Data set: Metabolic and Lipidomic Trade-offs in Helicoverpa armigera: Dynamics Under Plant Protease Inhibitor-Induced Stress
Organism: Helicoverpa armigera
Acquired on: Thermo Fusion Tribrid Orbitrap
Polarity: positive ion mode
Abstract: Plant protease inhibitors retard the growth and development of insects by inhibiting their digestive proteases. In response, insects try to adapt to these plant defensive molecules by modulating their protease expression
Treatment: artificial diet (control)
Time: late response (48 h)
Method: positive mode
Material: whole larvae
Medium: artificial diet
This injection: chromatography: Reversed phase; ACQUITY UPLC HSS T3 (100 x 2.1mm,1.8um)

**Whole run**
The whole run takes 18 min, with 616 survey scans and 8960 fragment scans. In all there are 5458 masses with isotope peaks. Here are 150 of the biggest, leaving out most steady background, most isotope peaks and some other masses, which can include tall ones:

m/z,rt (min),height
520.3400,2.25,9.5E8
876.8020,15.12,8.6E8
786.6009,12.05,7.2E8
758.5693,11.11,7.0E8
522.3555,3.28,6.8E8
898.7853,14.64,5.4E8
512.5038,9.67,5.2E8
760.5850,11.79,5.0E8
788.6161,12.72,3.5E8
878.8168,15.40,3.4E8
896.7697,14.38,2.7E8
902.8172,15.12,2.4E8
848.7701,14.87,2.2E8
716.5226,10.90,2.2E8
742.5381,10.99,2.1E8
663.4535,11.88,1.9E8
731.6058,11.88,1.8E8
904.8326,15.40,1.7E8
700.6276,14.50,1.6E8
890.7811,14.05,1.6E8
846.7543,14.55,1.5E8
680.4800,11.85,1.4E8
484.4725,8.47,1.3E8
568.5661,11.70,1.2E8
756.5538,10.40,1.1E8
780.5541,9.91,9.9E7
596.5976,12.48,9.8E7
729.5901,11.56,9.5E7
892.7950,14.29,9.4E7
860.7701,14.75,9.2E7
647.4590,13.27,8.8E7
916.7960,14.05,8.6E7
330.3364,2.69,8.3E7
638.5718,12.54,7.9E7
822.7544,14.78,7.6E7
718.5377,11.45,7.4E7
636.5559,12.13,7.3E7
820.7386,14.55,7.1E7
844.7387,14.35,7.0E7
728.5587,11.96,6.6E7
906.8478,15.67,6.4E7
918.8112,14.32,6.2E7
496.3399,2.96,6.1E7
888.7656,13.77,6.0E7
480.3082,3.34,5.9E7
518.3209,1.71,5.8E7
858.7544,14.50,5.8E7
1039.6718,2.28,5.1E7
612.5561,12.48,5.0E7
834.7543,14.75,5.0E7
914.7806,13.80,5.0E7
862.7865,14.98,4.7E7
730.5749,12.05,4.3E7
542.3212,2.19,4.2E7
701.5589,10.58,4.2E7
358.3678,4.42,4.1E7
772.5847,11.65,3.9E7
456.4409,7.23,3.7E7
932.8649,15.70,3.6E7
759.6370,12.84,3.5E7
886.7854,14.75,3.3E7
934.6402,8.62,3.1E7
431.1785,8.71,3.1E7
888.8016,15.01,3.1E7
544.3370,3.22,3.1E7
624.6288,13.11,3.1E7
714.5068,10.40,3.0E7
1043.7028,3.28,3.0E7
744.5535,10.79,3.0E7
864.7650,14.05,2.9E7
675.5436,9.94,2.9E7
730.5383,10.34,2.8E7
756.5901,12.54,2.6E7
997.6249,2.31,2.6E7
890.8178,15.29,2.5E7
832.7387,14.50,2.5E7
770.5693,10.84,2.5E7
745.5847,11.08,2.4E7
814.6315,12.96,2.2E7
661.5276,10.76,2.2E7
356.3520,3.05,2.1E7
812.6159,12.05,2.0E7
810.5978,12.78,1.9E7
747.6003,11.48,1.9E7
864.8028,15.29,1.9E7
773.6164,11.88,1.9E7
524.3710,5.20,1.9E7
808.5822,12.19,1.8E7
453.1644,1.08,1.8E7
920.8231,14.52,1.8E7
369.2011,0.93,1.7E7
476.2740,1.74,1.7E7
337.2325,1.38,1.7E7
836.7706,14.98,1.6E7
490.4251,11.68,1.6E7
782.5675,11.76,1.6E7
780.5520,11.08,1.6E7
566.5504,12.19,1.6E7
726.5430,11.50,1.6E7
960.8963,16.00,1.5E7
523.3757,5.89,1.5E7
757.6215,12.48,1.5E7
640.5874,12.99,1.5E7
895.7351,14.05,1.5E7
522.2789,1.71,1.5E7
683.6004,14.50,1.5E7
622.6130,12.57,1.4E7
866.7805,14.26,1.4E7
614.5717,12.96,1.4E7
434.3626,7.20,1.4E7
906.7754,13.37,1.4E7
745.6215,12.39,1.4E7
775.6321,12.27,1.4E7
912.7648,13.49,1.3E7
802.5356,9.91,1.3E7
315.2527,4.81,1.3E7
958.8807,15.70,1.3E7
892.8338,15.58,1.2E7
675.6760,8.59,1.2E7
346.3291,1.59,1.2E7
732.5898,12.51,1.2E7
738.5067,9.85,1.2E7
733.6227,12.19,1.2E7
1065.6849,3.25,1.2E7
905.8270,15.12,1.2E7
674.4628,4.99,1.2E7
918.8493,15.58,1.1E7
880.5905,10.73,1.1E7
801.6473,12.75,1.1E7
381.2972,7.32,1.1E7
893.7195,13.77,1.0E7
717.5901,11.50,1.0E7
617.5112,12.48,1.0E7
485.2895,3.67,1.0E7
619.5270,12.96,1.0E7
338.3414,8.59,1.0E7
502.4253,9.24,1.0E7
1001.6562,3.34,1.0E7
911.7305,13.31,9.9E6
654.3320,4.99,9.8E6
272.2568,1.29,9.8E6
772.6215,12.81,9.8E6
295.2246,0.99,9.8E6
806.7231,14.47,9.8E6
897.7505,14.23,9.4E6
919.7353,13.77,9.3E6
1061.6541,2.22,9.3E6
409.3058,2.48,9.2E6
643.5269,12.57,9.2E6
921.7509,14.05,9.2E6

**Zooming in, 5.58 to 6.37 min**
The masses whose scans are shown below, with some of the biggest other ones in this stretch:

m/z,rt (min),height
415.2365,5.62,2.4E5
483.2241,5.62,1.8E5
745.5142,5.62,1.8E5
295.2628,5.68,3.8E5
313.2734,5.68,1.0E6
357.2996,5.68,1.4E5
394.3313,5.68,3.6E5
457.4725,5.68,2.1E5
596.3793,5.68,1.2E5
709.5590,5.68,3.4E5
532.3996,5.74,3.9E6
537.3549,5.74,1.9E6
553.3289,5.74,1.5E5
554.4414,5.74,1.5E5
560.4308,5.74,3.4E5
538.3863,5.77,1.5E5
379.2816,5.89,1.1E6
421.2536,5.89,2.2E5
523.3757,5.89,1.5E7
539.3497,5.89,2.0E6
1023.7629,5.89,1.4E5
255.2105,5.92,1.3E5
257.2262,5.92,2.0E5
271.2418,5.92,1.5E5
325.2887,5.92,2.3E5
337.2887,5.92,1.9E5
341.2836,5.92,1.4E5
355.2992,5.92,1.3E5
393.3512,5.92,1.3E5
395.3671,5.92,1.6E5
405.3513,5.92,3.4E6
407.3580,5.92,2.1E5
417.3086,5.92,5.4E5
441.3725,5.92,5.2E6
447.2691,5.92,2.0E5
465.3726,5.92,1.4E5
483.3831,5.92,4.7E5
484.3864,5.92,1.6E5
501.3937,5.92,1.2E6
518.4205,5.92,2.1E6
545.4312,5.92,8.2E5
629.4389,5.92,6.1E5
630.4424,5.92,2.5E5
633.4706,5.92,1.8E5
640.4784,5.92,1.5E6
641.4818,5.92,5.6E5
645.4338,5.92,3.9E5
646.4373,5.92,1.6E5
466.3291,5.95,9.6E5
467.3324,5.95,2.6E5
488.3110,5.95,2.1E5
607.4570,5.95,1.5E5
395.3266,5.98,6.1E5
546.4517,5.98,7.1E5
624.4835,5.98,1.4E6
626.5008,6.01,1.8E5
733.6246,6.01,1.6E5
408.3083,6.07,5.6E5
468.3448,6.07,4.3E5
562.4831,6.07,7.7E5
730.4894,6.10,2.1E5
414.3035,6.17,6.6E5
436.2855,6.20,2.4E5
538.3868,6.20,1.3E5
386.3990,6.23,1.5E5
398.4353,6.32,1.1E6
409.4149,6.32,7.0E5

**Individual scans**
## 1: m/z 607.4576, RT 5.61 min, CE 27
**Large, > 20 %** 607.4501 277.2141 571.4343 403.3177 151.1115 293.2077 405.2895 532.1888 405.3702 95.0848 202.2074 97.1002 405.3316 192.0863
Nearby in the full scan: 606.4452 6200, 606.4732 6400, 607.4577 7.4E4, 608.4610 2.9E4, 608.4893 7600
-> Best ion formula, uncertain: C36H63O7+.

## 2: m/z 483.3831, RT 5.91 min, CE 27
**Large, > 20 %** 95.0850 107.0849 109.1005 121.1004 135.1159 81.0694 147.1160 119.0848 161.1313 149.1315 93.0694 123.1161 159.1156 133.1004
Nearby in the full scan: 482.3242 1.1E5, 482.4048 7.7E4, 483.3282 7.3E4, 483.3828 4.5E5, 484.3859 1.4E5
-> Ion C32H51O3+, likely [M+H]+ of C32H50O3; structure open. Confidence 0.90.
Peak assignments:
81.0694: C6H9+
93.0694: C7H9+
95.0850: C7H11+
107.0849: C8H11+
109.1005: C8H13+
119.0848: C9H11+
121.1004: C9H13+
123.1161: C9H15+
133.1004: C10H13+
135.1159: C10H15+
147.1160: C11H15+
149.1315: C11H17+
159.1156: C12H15+
161.1313: C12H17+

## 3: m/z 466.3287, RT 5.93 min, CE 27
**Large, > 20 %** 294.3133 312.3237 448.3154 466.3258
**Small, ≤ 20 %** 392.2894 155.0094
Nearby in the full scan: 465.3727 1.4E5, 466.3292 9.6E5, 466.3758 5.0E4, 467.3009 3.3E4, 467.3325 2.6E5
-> Ion C23H49NO6P+, likely [M+H]+ of C23H48NO6P; structure open. Confidence 0.98. Class: Glycerophospholipids.
Peak assignments:
155.0094: C3H8O5P+
294.3133: C20H40N+ (loss of C3H9O6P)
312.3237: C20H42NO+ (loss of C3H7O5P)
392.2894: C20H43NO4P+ (loss of C3H6O2)
448.3154: C23H47NO5P+ (loss of H2O)
466.3258: C23H49NO6P+ precursor

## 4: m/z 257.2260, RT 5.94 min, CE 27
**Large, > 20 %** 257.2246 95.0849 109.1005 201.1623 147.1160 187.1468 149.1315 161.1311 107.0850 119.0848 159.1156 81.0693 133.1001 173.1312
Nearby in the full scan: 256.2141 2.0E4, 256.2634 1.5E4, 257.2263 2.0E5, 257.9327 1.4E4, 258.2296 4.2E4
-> Composition C19H29+; not identified further. Confidence 1.00.
Peak assignments:
81.0693: C6H9+ (loss of C13H20)
95.0849: C7H11+ (loss of C12H18)
107.0850: C8H11+ (loss of C11H18)
109.1005: C8H13+ (loss of C11H16)
119.0848: C9H11+ (loss of C10H18)
133.1001: C10H13+ (loss of C9H16)
147.1160: C11H15+ (loss of C8H14)
149.1315: C11H17+ (loss of C8H12)
159.1156: C12H15+ (loss of C7H14)
161.1311: C12H17+ (loss of C7H12)
173.1312: C13H17+ (loss of C6H12)
187.1468: C14H19+ (loss of C5H10)
201.1623: C15H21+ (loss of C4H8)
257.2246: C19H29+ precursor

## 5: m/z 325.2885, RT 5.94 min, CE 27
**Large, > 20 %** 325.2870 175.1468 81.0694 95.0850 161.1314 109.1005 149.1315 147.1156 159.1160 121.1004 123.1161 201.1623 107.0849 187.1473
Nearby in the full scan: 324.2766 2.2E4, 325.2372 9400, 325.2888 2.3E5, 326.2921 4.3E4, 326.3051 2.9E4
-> Composition C24H37+; not identified further. A better scan would help confirm this. Confidence 0.92.
Peak assignments:
81.0694: C6H9+
95.0850: C7H11+
107.0849: C8H11+
109.1005: C8H13+
121.1004: C9H13+
123.1161: C9H15+
147.1156: C11H15+ (loss of C13H22)
149.1315: C11H17+ (loss of C13H20)
159.1160: C12H15+ (loss of C12H22)
161.1314: C12H17+ (loss of C12H20)
175.1468: C13H19+ (loss of C11H18)
187.1473: C14H19+ (loss of C10H18)
201.1623: C15H21+ (loss of C9H16)
325.2870: C24H37+ precursor

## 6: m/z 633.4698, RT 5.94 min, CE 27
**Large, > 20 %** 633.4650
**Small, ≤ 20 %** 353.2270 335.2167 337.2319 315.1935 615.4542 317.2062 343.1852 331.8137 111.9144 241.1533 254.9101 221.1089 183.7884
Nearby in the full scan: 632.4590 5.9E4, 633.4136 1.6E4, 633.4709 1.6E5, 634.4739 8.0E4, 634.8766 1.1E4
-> Ion C36H66NaO7+, likely [M+Na]+ of C36H66O7; structure open. Confidence 0.81. Class: Fatty Acyls.
Peak assignments:
315.1935: C20H27O3+
317.2062: C18H30NaO3+
335.2167: C18H32NaO4+
337.2319: C18H34NaO4+
353.2270: C18H34NaO5+
615.4542: C36H64NaO6+ (loss of H2O)
633.4650: C36H66NaO7+ precursor
Possible structures for C36H66O7 [M+Na]+ (probability):
CCCCCCC(O)CC=CCCCCCCCC(=O)OOOC(=O)CCCCCCCC=CCC(O)CCCCCC: 0.17
CCCCCC=CCC(O)C(O)CCCCCCCC(=O)OOC(=O)CCCCCCCC=CCC(O)CCCCCC (in silico): 0.13
none of these: 0.70

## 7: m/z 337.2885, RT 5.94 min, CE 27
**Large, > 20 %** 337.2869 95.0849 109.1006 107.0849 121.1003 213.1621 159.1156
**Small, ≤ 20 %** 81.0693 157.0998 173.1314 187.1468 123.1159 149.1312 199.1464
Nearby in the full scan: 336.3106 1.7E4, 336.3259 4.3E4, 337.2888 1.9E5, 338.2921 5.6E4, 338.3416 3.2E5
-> Best ion formula, uncertain: C25H37+. Confidence 0.77.
Peak assignments:
81.0693: C6H9+
95.0849: C7H11+
107.0849: C8H11+
109.1006: C8H13+
121.1003: C9H13+
123.1159: C9H15+
149.1312: C11H17+ (loss of C14H20)
157.0998: C12H13+ (loss of C13H24)
159.1156: C12H15+ (loss of C13H22)
173.1314: C13H17+ (loss of C12H20)
187.1468: C14H19+ (loss of C11H18)
199.1464: C15H19+ (loss of C10H18)
213.1621: C16H21+ (loss of C9H16)
337.2869: C25H37+ precursor

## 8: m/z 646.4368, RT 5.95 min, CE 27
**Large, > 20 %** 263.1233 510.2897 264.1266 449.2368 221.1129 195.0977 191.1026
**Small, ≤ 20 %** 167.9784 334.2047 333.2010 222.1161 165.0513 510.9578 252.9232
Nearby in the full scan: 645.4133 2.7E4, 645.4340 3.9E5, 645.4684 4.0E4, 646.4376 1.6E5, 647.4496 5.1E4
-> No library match. Formula: undetermined.

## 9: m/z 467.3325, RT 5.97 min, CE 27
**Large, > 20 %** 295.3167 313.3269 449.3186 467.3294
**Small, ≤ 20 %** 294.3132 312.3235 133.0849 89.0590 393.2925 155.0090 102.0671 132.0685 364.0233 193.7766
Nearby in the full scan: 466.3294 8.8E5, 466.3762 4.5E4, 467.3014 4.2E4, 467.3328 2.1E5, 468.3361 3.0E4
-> Composition C23H49NO6P+; not identified further. The selected precursor is its M+1 isotope peak.

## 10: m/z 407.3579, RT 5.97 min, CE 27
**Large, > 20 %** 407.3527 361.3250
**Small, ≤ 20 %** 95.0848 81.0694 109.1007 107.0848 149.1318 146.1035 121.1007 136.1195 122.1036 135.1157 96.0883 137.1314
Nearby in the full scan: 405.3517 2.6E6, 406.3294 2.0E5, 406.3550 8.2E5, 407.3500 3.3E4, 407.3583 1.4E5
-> Best ion formula, uncertain: C30H45+. The selected precursor is its M+2 isotope peak.

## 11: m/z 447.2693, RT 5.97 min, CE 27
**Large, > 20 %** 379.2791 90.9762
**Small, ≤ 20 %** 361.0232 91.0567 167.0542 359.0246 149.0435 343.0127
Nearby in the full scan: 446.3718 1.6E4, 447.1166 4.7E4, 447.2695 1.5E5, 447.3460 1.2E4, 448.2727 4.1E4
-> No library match. Formula candidates: C21H39N2O8+ 0.20.

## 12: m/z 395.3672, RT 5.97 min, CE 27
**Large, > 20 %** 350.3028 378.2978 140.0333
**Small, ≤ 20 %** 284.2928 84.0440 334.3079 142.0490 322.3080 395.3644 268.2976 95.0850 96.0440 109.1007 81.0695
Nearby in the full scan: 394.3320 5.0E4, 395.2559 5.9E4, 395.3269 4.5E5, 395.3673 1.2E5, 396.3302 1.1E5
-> Composition C29H47+; not identified further. A better scan would help confirm this. Much of the strong signal is not assigned to this ion. The spectrum may be mixed.

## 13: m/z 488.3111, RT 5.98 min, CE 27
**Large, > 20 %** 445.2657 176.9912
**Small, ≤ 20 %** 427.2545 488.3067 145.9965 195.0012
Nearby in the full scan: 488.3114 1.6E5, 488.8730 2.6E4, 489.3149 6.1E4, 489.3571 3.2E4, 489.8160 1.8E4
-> Comes out with scan 3, and together they fit one molecule, C23H48NO6P, as [M+H]+ there and [M+Na]+ here. Probably LPE O-18:1, C23H48NO6P, as [M+Na]+. Confidence 0.72.
Peak assignments:
176.9912: C3H7NaO5P+
427.2545: C21H41NaO5P+ (loss of C2H7NO)
445.2657: C21H43NaO6P+ (loss of C2H5N)
488.3067: C23H48NNaO6P+ precursor

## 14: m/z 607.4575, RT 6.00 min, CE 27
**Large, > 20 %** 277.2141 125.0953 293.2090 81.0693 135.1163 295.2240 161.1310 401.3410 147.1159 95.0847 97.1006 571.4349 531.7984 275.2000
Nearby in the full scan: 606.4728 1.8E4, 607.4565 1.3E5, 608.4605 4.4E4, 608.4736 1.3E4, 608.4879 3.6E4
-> Best ion formula, uncertain: C36H63O7+. Confidence 0.56.
Peak assignments:
81.0693: C6H9+
95.0847: C7H11+
97.1006: C7H13+
125.0953: C8H13O+
135.1163: C10H15+
147.1159: C11H15+
161.1310: C12H17+
275.2000: C18H27O2+
277.2141: C18H29O2+
293.2090: C18H29O3+
295.2240: C18H31O3+
401.3410: C27H45O2+
571.4349: C36H59O5+ (loss of 2 H2O)
Possible structures for C36H62O7 [M+H]+ (probability):
Irpexan, CC(C)=CCCC(C)=CCCC(C)=CCCC(OC1OC(CO)C(O)C(O)C1O)C(C)(O)CCC=C(C)CCC=C(C)C: 0.18
CC(CCCC(C)(C)OC1OC(CO)C(O)C(O)C1O)C1CCC2(C)C3=C(CCC12C)C1(C)CCC(O)C(C)(C)C1CC3: 0.03
none of these: 0.79

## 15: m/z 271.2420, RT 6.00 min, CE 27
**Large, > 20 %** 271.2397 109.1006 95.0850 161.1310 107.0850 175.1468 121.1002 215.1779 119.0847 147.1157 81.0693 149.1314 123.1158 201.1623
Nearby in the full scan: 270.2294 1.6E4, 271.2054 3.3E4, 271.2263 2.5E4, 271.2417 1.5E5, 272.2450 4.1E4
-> Precursor ion composition C20H31+; no structure assigned.
Peak assignments:
81.0693: C6H9+ (loss of C14H22)
95.0850: C7H11+ (loss of C13H20)
107.0850: C8H11+ (loss of C12H20)
109.1006: C8H13+ (loss of C12H18)
119.0847: C9H11+ (loss of C11H20)
121.1002: C9H13+ (loss of C11H18)
123.1158: C9H15+ (loss of C11H16)
147.1157: C11H15+ (loss of C9H16)
149.1314: C11H17+ (loss of C9H14)
161.1310: C12H17+ (loss of C8H14)
175.1468: C13H19+ (loss of C7H12)
201.1623: C15H21+ (loss of C5H10)
215.1779: C16H23+ (loss of C4H8)
271.2397: C20H31+ precursor

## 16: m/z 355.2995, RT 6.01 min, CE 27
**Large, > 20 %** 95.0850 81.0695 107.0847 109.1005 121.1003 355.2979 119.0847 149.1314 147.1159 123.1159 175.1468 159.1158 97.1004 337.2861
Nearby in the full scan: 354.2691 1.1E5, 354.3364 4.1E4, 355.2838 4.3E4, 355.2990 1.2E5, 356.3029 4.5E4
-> Composition C25H39O+; not identified further. Confidence 0.99.
Peak assignments:
81.0695: C6H9+
95.0850: C7H11+
97.1004: C7H13+
107.0847: C8H11+
109.1005: C8H13+
119.0847: C9H11+
121.1003: C9H13+
123.1159: C9H15+
147.1159: C11H15+
149.1314: C11H17+
159.1158: C12H15+ (loss of C13H24O)
175.1468: C13H19+ (loss of C12H20O)
337.2861: C25H37+ (loss of H2O)
355.2979: C25H39O+ precursor

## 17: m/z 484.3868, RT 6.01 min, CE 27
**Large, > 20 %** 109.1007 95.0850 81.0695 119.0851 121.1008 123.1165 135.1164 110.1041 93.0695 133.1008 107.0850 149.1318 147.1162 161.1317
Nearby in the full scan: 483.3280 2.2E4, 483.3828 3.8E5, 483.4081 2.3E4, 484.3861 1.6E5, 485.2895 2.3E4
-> Ion C32H51O3+, likely [M+H]+ of C32H50O3; structure open. The selected precursor is its M+1 isotope peak. Confidence 0.85.

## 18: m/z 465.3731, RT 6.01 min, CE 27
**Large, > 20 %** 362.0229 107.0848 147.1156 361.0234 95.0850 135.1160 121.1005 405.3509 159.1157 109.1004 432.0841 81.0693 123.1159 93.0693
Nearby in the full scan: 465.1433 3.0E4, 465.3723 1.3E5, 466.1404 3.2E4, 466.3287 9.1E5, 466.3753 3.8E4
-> Best ion formula, uncertain: C32H49O2+. Confidence 0.67.
Peak assignments:
81.0693: C6H9+
93.0693: C7H9+
95.0850: C7H11+
107.0848: C8H11+
109.1004: C8H13+
121.1005: C9H13+
123.1159: C9H15+
135.1160: C10H15+
147.1156: C11H15+
159.1157: C12H15+
405.3509: C30H45+ (loss of C2H4O2)

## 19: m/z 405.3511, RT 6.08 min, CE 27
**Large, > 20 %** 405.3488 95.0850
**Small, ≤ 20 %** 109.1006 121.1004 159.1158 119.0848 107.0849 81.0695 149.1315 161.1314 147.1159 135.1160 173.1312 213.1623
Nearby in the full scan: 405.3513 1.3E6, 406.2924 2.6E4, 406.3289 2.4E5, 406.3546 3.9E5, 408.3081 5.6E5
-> Best ion formula, uncertain: C30H45+. Confidence 0.69.
Peak assignments:
81.0695: C6H9+
95.0850: C7H11+
107.0849: C8H11+
109.1006: C8H13+
119.0848: C9H11+
121.1004: C9H13+
135.1160: C10H15+
147.1159: C11H15+
149.1315: C11H17+
159.1158: C12H15+
161.1314: C12H17+
173.1312: C13H17+
213.1623: C16H21+ (loss of C14H24)
405.3488: C30H45+ precursor

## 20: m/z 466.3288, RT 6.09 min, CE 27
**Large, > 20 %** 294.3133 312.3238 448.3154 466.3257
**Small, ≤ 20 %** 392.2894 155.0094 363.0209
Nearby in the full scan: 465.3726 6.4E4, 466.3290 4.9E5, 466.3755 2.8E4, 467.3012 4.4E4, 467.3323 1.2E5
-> Comes out with scan 13, and together they fit one molecule, C23H48NO6P, as [M+Na]+ there and [M+H]+ here. That would make the ion C23H49NO6P+.
Peak assignments:
155.0094: C3H8O5P+
294.3133: C20H40N+ (loss of C3H9O6P)
312.3238: C20H42NO+ (loss of C3H7O5P)
392.2894: C20H43NO4P+ (loss of C3H6O2)
448.3154: C23H47NO5P+ (loss of H2O)
466.3257: C23H49NO6P+ precursor

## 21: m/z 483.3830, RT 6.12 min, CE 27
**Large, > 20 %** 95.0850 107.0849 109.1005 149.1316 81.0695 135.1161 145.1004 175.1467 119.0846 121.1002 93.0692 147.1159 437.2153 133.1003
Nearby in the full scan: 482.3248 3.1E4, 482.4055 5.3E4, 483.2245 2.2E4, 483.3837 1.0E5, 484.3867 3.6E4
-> Ion C32H51O3+, likely [M+H]+ of C32H50O3; structure open. Confidence 0.82.
Peak assignments:
81.0695: C6H9+
93.0692: C7H9+
95.0850: C7H11+
107.0849: C8H11+
109.1005: C8H13+
119.0846: C9H11+
121.1002: C9H13+
133.1003: C10H13+
135.1161: C10H15+
145.1004: C11H13+
147.1159: C11H15+
149.1316: C11H17+
175.1467: C13H19+
Possible structures for C32H50O3 [M+H]+ (probability):
C=C(C)C1CCC2(COC(C)=O)CCC3(C)C(CCC4C5(C)CCC(=O)C(C)(C)C5CCC43C)C12: 0.37
C#CC(O)C=CCCCCCCCCCC=CCCCCCCCCCC=CC(C#C)OC(C)=O: 0.04
3-Acetylbetulinaldehyde, C=C(C)C1CCC2(C=O)CCC3(C)C(CCC4C5(C)CCC(OC(C)=O)C(C)(C)C5CCC43C)C12: 0.04
none of these: 0.55

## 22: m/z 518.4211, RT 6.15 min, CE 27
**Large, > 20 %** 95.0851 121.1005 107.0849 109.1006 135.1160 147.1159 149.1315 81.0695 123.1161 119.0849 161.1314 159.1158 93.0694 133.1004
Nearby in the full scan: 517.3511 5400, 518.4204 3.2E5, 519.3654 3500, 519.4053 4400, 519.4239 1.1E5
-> Composition C32H56NO4+; not identified further. Confidence 0.99.
Peak assignments:
81.0695: C6H9+
93.0694: C7H9+
95.0851: C7H11+
107.0849: C8H11+
109.1006: C8H13+
119.0849: C9H11+
121.1005: C9H13+
123.1161: C9H15+
133.1004: C10H13+
135.1160: C10H15+
147.1159: C11H15+
149.1315: C11H17+
159.1158: C12H15+
161.1314: C12H17+

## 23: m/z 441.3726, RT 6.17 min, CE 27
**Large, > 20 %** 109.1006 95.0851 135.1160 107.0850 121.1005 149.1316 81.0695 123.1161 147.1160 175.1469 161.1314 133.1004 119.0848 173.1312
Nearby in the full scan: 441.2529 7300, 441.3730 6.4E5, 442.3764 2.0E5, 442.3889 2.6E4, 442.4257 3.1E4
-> Composition C30H49O2+; not identified further. Confidence 1.00.
Peak assignments:
81.0695: C6H9+
95.0851: C7H11+
107.0850: C8H11+
109.1006: C8H13+
119.0848: C9H11+
121.1005: C9H13+
123.1161: C9H15+
133.1004: C10H13+
135.1160: C10H15+
147.1160: C11H15+
149.1316: C11H17+
161.1314: C12H17+
173.1312: C13H17+
175.1469: C13H19+
Possible structures for C30H48O2 [M+H]+ (probability):
allobetulone, CC1(C)CCC23CCC4(C)C(CCC5C6(C)CCC(=O)C(C)(C)C6CCC54C)C2C1OC3: 0.08
Betulinaldehyde, C=C(C)C1CCC2(C=O)CCC3(C)C(CCC4C5(C)CCC(O)C(C)(C)C5CCC43C)C12: 0.04
CC1(C)CCC23CCC4(C)C(CCC5C6(C)C(=O)CCC(C)(C)C6CCC54C)C2C1OC3: 0.04
C=C(C=O)C1CCC2(C)CCC3(C)C(CCC4C5(C)CCC(O)C(C)(C)C5CCC43C)C12: 0.03
none of these: 0.81

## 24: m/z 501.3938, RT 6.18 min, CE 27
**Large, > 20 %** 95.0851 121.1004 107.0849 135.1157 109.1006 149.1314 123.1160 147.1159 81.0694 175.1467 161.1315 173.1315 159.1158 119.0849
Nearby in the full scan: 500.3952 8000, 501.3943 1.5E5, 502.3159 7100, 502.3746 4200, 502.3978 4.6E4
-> Comes out with scan 22, and together they fit one molecule, C32H52O4, as [M+NH4]+ there and [M+H]+ here. The ion is then C32H53O4+.
Peak assignments:
81.0694: C6H9+
95.0851: C7H11+
107.0849: C8H11+
109.1006: C8H13+
119.0849: C9H11+
121.1004: C9H13+
123.1160: C9H15+
135.1157: C10H15+
147.1159: C11H15+
149.1314: C11H17+
159.1158: C12H15+
161.1315: C12H17+
173.1315: C13H17+
175.1467: C13H19+

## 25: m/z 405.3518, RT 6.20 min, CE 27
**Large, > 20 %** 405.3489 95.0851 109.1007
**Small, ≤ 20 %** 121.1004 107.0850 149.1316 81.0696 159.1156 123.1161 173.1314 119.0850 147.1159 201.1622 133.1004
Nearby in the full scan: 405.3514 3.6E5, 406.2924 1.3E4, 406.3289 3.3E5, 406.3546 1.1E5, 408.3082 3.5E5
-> Composition C30H45+; not identified further. A better scan would help confirm this. Confidence 0.96.
Peak assignments:
81.0696: C6H9+
95.0851: C7H11+
107.0850: C8H11+
109.1007: C8H13+
119.0850: C9H11+
121.1004: C9H13+
123.1161: C9H15+
133.1004: C10H13+
147.1159: C11H15+
149.1316: C11H17+
159.1156: C12H15+
173.1314: C13H17+
201.1622: C15H21+
405.3489: C30H45+ precursor

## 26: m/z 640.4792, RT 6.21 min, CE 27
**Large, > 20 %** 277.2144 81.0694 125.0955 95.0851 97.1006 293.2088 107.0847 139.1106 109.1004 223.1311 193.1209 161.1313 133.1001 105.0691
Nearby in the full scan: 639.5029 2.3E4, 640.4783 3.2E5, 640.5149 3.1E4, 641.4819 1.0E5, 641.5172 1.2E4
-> Ion C36H66NO8+, likely [M+NH4]+ of C36H62O8; structure open. Confidence 0.73.
Peak assignments:
81.0694: C6H9+
95.0851: C7H11+
97.1006: C7H13+
105.0691: C8H9+
107.0847: C8H11+
109.1004: C8H13+
125.0955: C8H13O+
133.1001: C10H13+
139.1106: C9H15O+
161.1313: C12H17+
193.1209: C12H17O2+
223.1311: C13H19O3+
277.2144: C18H29O2+
293.2088: C18H29O3+

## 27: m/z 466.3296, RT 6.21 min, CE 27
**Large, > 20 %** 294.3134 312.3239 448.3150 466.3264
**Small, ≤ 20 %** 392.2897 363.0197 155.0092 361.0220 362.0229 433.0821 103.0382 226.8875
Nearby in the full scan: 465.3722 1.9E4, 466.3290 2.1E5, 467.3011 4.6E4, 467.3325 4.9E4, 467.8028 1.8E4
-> This mass peaks at the same time as that of scan 13, and together they fit one molecule, C23H48NO6P, as [M+Na]+ there and [M+H]+ here. So this ion is probably C23H49NO6P+.
Peak assignments:
155.0092: C3H8O5P+
294.3134: C20H40N+ (loss of C3H9O6P)
312.3239: C20H42NO+ (loss of C3H7O5P)
392.2897: C20H43NO4P+ (loss of C3H6O2)
448.3150: C23H47NO5P+ (loss of H2O)
466.3264: C23H49NO6P+ precursor

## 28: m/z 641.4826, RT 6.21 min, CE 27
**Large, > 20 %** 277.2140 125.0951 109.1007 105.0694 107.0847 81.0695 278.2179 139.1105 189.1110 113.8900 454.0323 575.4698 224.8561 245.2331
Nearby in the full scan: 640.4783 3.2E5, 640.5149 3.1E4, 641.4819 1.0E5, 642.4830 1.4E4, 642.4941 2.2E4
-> Best ion formula, uncertain: C33H69O11+. This ion alone may not settle the call. Confidence 0.50.
Peak assignments:
81.0695: C6H9+
105.0694: C8H9+
107.0847: C8H11+
109.1007: C8H13+
125.0951: C8H13O+
139.1105: C9H15O+
189.1110: C9H17O4+
277.2140: C18H29O2+

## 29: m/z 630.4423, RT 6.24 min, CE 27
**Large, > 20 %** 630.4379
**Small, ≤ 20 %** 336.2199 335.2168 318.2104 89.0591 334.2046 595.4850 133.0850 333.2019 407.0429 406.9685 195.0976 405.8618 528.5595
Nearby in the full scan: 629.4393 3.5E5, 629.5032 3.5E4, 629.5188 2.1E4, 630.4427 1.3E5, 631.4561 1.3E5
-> Best ion formula, uncertain: C36H62NaO7+. The selected precursor is its M+1 isotope peak.

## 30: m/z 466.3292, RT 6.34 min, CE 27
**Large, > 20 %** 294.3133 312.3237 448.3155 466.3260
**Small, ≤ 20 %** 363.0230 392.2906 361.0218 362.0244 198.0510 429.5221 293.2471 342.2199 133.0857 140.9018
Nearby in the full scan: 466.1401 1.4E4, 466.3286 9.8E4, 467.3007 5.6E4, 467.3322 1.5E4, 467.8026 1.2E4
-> This mass peaks at the same time as that of scan 13, and together they fit one molecule, C23H48NO6P, as [M+Na]+ there and [M+H]+ here. That would make the ion C23H49NO6P+.
Peak assignments:
198.0510: C5H13NO5P+
294.3133: C20H40N+ (loss of C3H9O6P)
312.3237: C20H42NO+ (loss of C3H7O5P)
392.2906: C20H43NO4P+ (loss of C3H6O2)
448.3155: C23H47NO5P+ (loss of H2O)
466.3260: C23H49NO6P+ precursor

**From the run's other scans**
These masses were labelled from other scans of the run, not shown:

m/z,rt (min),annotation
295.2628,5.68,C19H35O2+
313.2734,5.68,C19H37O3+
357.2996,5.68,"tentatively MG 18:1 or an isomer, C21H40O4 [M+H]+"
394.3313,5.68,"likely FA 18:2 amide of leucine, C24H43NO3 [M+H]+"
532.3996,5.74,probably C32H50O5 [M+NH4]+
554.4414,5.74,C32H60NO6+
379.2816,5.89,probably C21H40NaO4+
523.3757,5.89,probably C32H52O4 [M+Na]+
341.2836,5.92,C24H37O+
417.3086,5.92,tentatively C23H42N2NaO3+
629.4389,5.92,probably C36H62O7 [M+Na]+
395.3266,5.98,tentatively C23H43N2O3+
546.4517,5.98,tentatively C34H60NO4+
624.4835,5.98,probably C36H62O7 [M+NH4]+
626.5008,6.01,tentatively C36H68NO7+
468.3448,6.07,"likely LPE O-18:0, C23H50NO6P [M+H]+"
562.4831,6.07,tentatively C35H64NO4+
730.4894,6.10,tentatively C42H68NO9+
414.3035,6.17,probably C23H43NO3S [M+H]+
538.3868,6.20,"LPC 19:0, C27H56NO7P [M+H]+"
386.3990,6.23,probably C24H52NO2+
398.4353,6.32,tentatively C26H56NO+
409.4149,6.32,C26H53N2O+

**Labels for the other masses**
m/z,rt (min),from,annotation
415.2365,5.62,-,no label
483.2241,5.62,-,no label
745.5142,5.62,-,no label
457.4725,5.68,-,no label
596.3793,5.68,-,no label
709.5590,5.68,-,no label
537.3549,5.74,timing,probably [M+Na]+ of the molecule that gives 532.3996 (C32H50O5)
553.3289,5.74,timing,probably [M+K]+ of the molecule that gives 532.3996 (C32H50O5)
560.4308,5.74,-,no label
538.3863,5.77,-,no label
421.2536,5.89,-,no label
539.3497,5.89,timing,probably [M+K]+ of the molecule that gives 523.3757 (C32H52O4)
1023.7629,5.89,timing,probably [2M+Na]+ of the molecule that gives 523.3757 (C32H52O4)
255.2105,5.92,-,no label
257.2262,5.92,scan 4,C19H29+
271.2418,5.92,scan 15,C20H31+
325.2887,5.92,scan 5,probably C24H37+
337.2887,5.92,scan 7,tentatively C25H37+
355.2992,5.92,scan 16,C25H39O+
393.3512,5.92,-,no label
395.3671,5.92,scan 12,probably C29H47+ (the spectrum may be mixed)
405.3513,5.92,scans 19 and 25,tentatively C30H45+
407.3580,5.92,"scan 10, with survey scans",probably an isotope peak of 405.3513
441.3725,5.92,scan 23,C30H49O2+
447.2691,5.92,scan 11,no label
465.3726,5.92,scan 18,tentatively C32H49O2+
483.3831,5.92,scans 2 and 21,probably C32H50O3 [M+H]+
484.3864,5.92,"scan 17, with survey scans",probably an isotope peak of 483.3831
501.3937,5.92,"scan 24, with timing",probably [M+H]+ of the molecule that gives 523.3757 (C32H52O4)
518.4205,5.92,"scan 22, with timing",probably [M+NH4]+ of the molecule that gives 523.3757 (C32H52O4)
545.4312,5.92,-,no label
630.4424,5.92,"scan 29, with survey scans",probably an isotope peak of 629.4389
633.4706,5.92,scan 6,probably C36H66O7 [M+Na]+
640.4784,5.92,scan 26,probably C36H62O8 [M+NH4]+
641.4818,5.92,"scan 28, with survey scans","probably an isotope peak of 640.4784, and not the ion that its scan alone suggests"
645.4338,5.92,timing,probably [M+Na]+ of the molecule that gives 640.4784 (C36H62O8)
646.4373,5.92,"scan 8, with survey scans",probably an isotope peak of 645.4338
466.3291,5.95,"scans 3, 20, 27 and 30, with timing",probably [M+H]+ of the molecule that gives 488.3110 (likely LPE O-18:1)
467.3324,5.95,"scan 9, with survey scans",probably an isotope peak of 466.3291
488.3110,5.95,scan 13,"likely LPE O-18:1, C23H48NO6P [M+Na]+"
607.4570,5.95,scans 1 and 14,tentatively C36H63O7+
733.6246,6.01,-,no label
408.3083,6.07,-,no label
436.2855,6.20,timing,probably [M+Na]+ of the molecule that gives 414.3035 (C23H43NO3S)

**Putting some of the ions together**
- At 5.74 min, 3 masses probably come from one molecule, C32H50O5: 532.3996 [M+NH4]+, 537.3549 [M+Na]+ and 553.3289 [M+K]+.
- At 5.89 min, 5 masses probably come from one molecule, C32H52O4: 523.3757 [M+Na]+, 501.3937 [M+H]+, 518.4205 [M+NH4]+, 539.3497 [M+K]+ and 1023.7629 [2M+Na]+.
- At 5.92 min, 2 masses probably come from one molecule, C36H62O8: 640.4784 [M+NH4]+ and 645.4338 [M+Na]+.
- At 5.95 min, 2 masses probably come from one molecule, likely LPE O-18:1 (C23H48NO6P): 488.3110 [M+Na]+ and 466.3291 [M+H]+.
- At 6.17 min, 2 masses probably come from one molecule, C23H43NO3S: 414.3035 [M+H]+ and 436.2855 [M+Na]+.